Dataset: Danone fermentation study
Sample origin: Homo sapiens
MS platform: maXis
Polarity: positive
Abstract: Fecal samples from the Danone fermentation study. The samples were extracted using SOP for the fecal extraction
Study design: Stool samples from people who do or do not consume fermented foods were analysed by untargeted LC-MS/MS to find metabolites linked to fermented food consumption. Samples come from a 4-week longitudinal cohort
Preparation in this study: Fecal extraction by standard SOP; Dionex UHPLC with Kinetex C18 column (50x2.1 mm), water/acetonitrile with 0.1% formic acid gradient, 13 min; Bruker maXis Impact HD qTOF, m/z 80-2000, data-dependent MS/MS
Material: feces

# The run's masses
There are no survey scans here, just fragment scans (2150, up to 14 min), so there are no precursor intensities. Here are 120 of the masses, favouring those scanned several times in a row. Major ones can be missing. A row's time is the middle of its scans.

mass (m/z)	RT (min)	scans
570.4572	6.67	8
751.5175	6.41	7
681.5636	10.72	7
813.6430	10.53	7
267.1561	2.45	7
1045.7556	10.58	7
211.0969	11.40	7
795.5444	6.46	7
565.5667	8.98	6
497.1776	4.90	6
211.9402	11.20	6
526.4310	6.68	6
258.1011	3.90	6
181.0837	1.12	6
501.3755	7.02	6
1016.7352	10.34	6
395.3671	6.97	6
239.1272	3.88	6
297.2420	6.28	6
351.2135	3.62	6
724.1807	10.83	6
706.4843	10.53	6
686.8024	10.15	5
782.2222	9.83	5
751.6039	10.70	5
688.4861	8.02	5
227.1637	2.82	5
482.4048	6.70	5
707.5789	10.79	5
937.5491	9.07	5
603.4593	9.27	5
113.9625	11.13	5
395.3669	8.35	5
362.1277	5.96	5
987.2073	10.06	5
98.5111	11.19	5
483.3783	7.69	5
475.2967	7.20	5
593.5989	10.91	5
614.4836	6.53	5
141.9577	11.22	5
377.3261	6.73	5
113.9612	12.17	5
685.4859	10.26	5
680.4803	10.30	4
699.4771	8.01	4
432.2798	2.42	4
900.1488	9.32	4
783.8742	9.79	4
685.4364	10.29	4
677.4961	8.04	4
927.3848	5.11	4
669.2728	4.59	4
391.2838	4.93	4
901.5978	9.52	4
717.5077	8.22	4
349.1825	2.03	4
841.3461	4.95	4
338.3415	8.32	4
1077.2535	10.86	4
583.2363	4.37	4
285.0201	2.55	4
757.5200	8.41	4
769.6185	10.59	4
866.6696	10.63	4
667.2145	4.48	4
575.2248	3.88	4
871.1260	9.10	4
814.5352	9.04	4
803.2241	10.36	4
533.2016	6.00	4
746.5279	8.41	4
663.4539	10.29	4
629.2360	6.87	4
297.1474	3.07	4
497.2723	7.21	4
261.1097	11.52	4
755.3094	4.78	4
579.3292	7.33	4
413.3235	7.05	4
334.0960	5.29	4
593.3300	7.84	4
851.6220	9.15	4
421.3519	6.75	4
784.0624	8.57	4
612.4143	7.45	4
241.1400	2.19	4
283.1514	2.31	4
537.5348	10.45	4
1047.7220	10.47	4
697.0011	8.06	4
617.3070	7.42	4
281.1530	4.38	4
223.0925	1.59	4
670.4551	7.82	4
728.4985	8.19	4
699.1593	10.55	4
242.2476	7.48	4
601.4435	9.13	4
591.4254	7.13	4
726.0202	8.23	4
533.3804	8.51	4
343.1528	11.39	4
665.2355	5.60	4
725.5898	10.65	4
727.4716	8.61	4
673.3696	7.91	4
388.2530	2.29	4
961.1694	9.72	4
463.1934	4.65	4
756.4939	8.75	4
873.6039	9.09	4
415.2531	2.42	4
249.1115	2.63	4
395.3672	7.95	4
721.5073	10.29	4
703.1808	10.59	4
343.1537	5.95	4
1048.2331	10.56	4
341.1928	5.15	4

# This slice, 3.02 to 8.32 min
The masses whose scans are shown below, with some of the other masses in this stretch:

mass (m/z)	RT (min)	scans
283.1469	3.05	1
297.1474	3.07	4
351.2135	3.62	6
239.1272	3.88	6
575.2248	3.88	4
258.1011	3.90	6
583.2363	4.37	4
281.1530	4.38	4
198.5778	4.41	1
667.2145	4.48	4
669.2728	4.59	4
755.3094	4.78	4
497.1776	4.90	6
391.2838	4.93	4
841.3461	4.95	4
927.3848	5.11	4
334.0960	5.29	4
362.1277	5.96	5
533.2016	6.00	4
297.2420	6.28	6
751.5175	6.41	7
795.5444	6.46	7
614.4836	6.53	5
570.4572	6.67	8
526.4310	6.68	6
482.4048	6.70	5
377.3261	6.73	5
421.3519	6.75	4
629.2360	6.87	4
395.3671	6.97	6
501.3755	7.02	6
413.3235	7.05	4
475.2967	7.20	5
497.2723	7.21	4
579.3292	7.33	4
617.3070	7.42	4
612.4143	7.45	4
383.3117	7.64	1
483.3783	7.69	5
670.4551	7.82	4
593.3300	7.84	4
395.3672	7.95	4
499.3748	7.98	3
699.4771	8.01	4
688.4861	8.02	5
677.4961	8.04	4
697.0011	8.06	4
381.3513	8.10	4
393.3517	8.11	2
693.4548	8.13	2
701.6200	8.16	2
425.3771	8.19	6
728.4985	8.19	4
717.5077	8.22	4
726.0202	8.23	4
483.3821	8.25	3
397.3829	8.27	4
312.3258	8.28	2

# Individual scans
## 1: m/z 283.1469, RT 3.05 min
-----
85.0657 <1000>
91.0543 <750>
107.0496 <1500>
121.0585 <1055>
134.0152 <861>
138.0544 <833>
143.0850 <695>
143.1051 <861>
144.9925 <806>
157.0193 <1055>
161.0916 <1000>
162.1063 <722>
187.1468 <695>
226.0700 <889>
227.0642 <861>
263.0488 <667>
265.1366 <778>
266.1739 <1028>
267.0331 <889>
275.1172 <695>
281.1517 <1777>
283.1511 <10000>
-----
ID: Fragments with one fitting formula: 143.0850 C11H11+, 138.0544 C7H8NO2+, 91.0543 C7H7+. Often a marker: 91.0543 (benzyl or tropylium); isomers are possible. Formula: undetermined. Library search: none.

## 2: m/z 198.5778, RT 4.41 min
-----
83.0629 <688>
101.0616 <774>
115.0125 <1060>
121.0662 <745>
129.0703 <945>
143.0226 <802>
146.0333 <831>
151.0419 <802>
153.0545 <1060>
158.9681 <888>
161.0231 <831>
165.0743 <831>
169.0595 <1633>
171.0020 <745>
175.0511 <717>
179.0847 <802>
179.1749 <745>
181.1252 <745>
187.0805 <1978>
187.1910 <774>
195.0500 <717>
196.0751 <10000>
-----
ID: Formula: undetermined. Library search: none.

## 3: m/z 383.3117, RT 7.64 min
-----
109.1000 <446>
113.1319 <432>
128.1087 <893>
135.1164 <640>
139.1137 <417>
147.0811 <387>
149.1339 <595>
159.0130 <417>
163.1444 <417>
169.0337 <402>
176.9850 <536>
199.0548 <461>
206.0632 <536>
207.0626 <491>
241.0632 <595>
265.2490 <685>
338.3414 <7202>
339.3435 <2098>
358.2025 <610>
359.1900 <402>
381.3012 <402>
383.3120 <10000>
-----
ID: Fragments with one fitting formula: 135.1164 C10H15+, 113.1319 C8H17+, 109.1000 C8H13+. Formula: undetermined. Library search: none.

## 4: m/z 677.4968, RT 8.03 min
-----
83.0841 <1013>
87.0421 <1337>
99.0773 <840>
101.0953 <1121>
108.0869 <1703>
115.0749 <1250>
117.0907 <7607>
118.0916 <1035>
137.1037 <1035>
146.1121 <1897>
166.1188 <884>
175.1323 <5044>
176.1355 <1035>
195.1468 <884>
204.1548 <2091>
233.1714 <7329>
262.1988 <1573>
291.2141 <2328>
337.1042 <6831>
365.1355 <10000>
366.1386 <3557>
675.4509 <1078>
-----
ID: Tentative composition C40H69O8+.

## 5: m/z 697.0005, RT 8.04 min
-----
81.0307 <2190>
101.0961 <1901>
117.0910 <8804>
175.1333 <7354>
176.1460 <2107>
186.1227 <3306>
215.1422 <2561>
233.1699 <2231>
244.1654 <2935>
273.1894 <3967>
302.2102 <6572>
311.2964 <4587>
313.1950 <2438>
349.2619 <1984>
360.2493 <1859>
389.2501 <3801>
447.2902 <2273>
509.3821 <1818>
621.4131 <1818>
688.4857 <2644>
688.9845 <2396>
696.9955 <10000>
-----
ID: Fragments with one fitting formula: 117.0910 C6H13O2+, 101.0961 C6H13O+. Formula: undetermined. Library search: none.

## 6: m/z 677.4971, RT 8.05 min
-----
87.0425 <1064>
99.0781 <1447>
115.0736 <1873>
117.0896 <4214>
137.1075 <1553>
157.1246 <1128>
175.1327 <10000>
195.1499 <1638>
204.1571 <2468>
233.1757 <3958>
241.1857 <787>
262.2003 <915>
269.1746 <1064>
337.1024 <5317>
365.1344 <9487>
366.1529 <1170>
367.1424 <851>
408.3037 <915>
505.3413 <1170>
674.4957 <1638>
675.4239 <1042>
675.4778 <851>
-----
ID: Tentative composition C40H69O8+. A better scan would help confirm this.

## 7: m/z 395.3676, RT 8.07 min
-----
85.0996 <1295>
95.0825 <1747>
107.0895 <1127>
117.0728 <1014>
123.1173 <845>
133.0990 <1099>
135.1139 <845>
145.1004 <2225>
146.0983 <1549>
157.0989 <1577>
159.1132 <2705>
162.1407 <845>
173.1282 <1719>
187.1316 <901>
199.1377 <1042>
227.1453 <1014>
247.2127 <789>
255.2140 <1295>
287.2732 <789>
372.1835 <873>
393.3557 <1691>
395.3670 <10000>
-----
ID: Tentative composition C29H47+. A better scan would help confirm this. Much of the strong signal is not assigned to this ion.

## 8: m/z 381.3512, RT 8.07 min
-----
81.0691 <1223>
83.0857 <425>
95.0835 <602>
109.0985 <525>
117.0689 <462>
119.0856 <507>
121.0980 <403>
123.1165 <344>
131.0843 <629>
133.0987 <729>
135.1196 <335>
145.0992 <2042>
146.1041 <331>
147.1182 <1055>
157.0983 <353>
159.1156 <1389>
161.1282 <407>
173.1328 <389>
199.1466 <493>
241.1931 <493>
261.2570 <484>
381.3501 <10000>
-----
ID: Tentative composition C28H45+. A better scan would help confirm this. (p = 0.90).
Peaks:
- m/z 381.3501 precursor
- m/z 261.2570 C19H33+
- m/z 241.1931 C18H25+
- m/z 199.1466 C15H19+
- m/z 159.1156 C12H15+
- m/z 145.0992 C11H13+
- m/z 131.0843 C10H11+
- m/z 123.1165 C9H15+
- m/z 119.0856 C9H11+
- m/z 117.0689 C9H9+
- m/z 83.0857 C6H11+
- m/z 81.0691 C6H9+

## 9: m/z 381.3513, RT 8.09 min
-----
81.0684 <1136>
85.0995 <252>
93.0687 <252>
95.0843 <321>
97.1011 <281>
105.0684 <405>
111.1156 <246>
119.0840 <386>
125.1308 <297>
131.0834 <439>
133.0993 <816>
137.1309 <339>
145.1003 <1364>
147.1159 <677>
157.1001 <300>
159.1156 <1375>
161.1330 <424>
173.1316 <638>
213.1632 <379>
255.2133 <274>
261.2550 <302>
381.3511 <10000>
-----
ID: Likely formula C28H48O2 ([M+H-2H2O]+, ion C28H45+). (p = 0.80). Class: Steroids and steroid derivatives.
Structure candidates for C28H48O2 [M+H-2H2O]+, most likely first:
- CC(C)C(C)CCC(C)C1CCC2C3C(O)C=C4CC(O)CCC4(C)C3CCC12C, p=10%
- something else, p=90%
Peaks:
- m/z 381.3511 precursor
- m/z 261.2550 C19H33+
- m/z 213.1632 C16H21+
- m/z 173.1316 C13H17+
- m/z 159.1156 C12H15+
- m/z 157.1001 C12H13+
- m/z 147.1159 C11H15+
- m/z 145.1003 C11H13+
- m/z 137.1309 C10H17+
- m/z 133.0993 C10H13+
- m/z 125.1308 C9H17+
- m/z 119.0840 C9H11+
- m/z 111.1156 C8H15+
- m/z 105.0684 C8H9+
- m/z 97.1011 C7H13+
- m/z 95.0843 C7H11+
- m/z 93.0687 C7H9+
- m/z 81.0684 C6H9+

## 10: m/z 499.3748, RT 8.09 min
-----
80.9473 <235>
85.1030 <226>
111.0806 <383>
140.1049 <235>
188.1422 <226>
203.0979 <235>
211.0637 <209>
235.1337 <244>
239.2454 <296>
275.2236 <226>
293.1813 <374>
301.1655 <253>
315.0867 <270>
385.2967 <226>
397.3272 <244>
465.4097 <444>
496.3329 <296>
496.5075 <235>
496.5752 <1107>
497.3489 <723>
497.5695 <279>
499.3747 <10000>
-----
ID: Tentative composition C30H52NaO4+. A better scan would help confirm this.

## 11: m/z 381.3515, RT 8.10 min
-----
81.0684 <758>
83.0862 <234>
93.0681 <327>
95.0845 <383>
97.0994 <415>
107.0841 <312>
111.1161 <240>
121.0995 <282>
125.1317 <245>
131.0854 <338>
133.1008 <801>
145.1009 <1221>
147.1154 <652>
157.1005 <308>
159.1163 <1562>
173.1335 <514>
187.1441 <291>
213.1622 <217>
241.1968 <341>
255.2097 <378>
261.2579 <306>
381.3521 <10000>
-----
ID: Formula candidates: C28H45+ 0.73. Assuming C28H45+: assigned ions: 255.2097 C19H27+, 213.1622 C16H21+, 159.1163 C12H15+, 157.1005 C12H13+, 147.1154 C11H15+, 145.1009 C11H13+, 133.1008 C10H13+, 131.0854 C10H11+, 125.1317 C9H17+, 121.0995 C9H13+, 111.1161 C8H15+, 107.0841 C8H11+, 95.0845 C7H11+, 81.0684 C6H9+. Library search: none.

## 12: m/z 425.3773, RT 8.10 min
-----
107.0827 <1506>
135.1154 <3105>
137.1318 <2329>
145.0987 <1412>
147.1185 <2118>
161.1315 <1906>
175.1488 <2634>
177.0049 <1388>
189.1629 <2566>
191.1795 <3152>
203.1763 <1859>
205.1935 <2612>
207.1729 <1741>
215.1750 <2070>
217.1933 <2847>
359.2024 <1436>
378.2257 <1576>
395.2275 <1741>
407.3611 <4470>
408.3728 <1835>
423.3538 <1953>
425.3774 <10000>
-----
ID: The ion is C30H49O+.

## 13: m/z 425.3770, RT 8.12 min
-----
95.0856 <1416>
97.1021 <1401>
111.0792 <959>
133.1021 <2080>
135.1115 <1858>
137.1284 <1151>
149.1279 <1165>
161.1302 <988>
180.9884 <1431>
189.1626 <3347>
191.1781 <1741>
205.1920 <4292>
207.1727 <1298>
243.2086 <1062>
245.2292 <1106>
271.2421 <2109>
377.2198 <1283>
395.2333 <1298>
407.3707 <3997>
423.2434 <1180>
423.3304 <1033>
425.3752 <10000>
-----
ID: The ion is C30H49O+.

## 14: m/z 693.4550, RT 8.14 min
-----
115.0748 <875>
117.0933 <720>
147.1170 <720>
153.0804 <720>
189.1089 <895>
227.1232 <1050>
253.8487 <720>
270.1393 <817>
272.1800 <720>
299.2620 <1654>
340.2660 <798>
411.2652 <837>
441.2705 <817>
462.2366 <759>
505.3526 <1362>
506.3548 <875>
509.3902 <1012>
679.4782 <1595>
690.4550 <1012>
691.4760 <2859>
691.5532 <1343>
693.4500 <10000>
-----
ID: The ion is C37H66NaO10+. A better scan would help confirm this.

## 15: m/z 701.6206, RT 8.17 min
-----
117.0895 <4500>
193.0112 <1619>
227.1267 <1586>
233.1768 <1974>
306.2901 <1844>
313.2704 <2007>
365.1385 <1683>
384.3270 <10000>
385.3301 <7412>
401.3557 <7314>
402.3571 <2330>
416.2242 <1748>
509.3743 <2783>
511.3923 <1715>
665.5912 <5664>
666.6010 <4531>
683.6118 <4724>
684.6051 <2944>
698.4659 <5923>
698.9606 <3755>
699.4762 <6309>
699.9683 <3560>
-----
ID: Tentative composition C44H81N2O4+.

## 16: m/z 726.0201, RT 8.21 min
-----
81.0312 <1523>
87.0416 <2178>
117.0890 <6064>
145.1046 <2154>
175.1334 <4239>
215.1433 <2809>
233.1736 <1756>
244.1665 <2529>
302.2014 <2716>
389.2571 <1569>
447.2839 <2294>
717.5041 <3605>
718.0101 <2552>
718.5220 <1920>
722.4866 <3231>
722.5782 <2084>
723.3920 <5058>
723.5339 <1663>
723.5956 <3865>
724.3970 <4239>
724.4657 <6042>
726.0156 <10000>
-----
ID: Formula: undetermined. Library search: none.

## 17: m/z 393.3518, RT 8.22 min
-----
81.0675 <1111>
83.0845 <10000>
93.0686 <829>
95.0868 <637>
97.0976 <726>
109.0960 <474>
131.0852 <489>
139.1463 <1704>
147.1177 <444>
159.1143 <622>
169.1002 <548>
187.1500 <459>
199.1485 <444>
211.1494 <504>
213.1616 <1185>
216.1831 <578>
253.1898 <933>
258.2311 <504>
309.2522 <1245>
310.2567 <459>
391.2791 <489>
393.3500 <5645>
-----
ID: Tentative composition C29H45+. A better scan would help confirm this. (p = 0.79).
Peaks:
- m/z 393.3500 precursor
- m/z 213.1616 C16H21+
- m/z 169.1002 C13H13+
- m/z 139.1463 C10H19+
- m/z 131.0852 C10H11+
- m/z 93.0686 C7H9+
- m/z 83.0845 C6H11+

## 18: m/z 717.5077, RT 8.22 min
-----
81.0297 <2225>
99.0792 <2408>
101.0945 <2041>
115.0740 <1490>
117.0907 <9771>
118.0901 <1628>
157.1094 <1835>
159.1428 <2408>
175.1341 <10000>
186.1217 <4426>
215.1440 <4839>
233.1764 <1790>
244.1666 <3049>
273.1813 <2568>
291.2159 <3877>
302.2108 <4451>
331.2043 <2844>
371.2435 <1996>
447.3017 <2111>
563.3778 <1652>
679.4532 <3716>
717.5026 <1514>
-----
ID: Fragments with one fitting formula: 117.0907 C6H13O2+. Formula: undetermined. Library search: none.

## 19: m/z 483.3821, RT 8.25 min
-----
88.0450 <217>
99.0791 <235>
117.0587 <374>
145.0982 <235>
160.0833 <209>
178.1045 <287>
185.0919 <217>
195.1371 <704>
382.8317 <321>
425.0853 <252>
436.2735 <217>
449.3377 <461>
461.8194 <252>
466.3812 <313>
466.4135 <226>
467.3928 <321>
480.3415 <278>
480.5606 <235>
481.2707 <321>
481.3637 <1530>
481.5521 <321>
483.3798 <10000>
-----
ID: Tentative composition C32H51O3+. A better scan would help confirm this.

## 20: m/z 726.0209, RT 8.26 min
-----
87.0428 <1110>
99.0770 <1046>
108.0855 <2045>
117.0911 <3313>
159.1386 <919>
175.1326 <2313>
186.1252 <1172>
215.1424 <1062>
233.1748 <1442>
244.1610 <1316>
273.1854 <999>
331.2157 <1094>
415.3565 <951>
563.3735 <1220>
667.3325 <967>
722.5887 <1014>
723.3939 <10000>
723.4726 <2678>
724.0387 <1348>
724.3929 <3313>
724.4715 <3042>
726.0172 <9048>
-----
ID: Fragments with one fitting formula: 117.0911 C6H13O2+, 87.0428 C4H7O2+. Formula: undetermined. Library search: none.

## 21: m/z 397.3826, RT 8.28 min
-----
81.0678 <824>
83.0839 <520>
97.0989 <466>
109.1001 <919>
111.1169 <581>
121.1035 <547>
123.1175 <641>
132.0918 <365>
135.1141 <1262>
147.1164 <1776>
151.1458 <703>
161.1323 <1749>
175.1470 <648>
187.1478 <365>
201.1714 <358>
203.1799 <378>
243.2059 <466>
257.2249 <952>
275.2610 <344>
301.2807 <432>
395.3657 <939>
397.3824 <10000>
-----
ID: The ion is C29H49+.

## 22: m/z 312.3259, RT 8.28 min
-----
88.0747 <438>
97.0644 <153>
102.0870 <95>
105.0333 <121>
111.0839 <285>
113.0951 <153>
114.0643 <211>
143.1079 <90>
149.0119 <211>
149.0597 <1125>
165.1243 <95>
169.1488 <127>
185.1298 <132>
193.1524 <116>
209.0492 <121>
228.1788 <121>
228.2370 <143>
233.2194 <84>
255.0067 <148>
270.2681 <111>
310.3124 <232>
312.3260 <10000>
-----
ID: Tentative composition C20H42NO+. A better scan would help confirm this.

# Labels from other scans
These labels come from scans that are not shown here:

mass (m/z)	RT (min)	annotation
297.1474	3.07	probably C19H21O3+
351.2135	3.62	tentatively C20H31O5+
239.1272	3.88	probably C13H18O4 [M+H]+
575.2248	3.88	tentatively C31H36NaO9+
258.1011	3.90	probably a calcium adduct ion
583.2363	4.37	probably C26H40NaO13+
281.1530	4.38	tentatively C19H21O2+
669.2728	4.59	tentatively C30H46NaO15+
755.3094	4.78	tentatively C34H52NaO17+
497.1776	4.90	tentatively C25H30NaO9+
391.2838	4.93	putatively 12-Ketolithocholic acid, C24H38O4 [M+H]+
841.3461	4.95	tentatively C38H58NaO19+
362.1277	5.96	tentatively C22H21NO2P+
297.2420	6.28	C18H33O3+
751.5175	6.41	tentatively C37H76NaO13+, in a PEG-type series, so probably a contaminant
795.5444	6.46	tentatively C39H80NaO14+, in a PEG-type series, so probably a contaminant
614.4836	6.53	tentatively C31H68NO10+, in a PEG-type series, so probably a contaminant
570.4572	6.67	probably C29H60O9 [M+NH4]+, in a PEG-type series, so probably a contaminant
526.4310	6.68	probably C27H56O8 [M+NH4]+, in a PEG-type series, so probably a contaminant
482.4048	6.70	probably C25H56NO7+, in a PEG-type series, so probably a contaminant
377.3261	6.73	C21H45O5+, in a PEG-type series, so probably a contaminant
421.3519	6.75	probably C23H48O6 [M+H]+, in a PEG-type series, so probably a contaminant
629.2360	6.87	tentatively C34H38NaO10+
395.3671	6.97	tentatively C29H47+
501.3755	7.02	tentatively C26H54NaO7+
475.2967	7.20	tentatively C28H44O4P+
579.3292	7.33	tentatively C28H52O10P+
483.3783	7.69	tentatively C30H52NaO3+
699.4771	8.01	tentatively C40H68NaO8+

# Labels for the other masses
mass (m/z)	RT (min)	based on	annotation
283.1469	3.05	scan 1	not assigned
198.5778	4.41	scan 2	not assigned
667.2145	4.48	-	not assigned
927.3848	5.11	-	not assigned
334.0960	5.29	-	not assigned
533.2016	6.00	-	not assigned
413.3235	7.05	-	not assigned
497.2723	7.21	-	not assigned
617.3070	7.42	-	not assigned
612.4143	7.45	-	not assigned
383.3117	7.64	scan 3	not assigned
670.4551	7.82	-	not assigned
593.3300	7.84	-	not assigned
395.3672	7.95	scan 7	tentatively C29H47+ (the spectrum may be mixed)
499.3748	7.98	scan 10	tentatively C30H52NaO4+
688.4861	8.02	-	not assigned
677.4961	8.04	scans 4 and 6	tentatively C40H69O8+
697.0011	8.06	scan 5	not assigned
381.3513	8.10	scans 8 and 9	probably C28H48O2 [M+H-2H2O]+
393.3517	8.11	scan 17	tentatively C29H45+
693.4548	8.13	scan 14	probably C37H66NaO10+
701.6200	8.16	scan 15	tentatively C44H81N2O4+
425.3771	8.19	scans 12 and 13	probably C30H49O+
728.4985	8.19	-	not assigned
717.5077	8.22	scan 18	not assigned
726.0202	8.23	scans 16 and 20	not assigned
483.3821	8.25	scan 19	tentatively C32H51O3+
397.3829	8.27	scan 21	probably C29H49+
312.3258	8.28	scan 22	tentatively C20H42NO+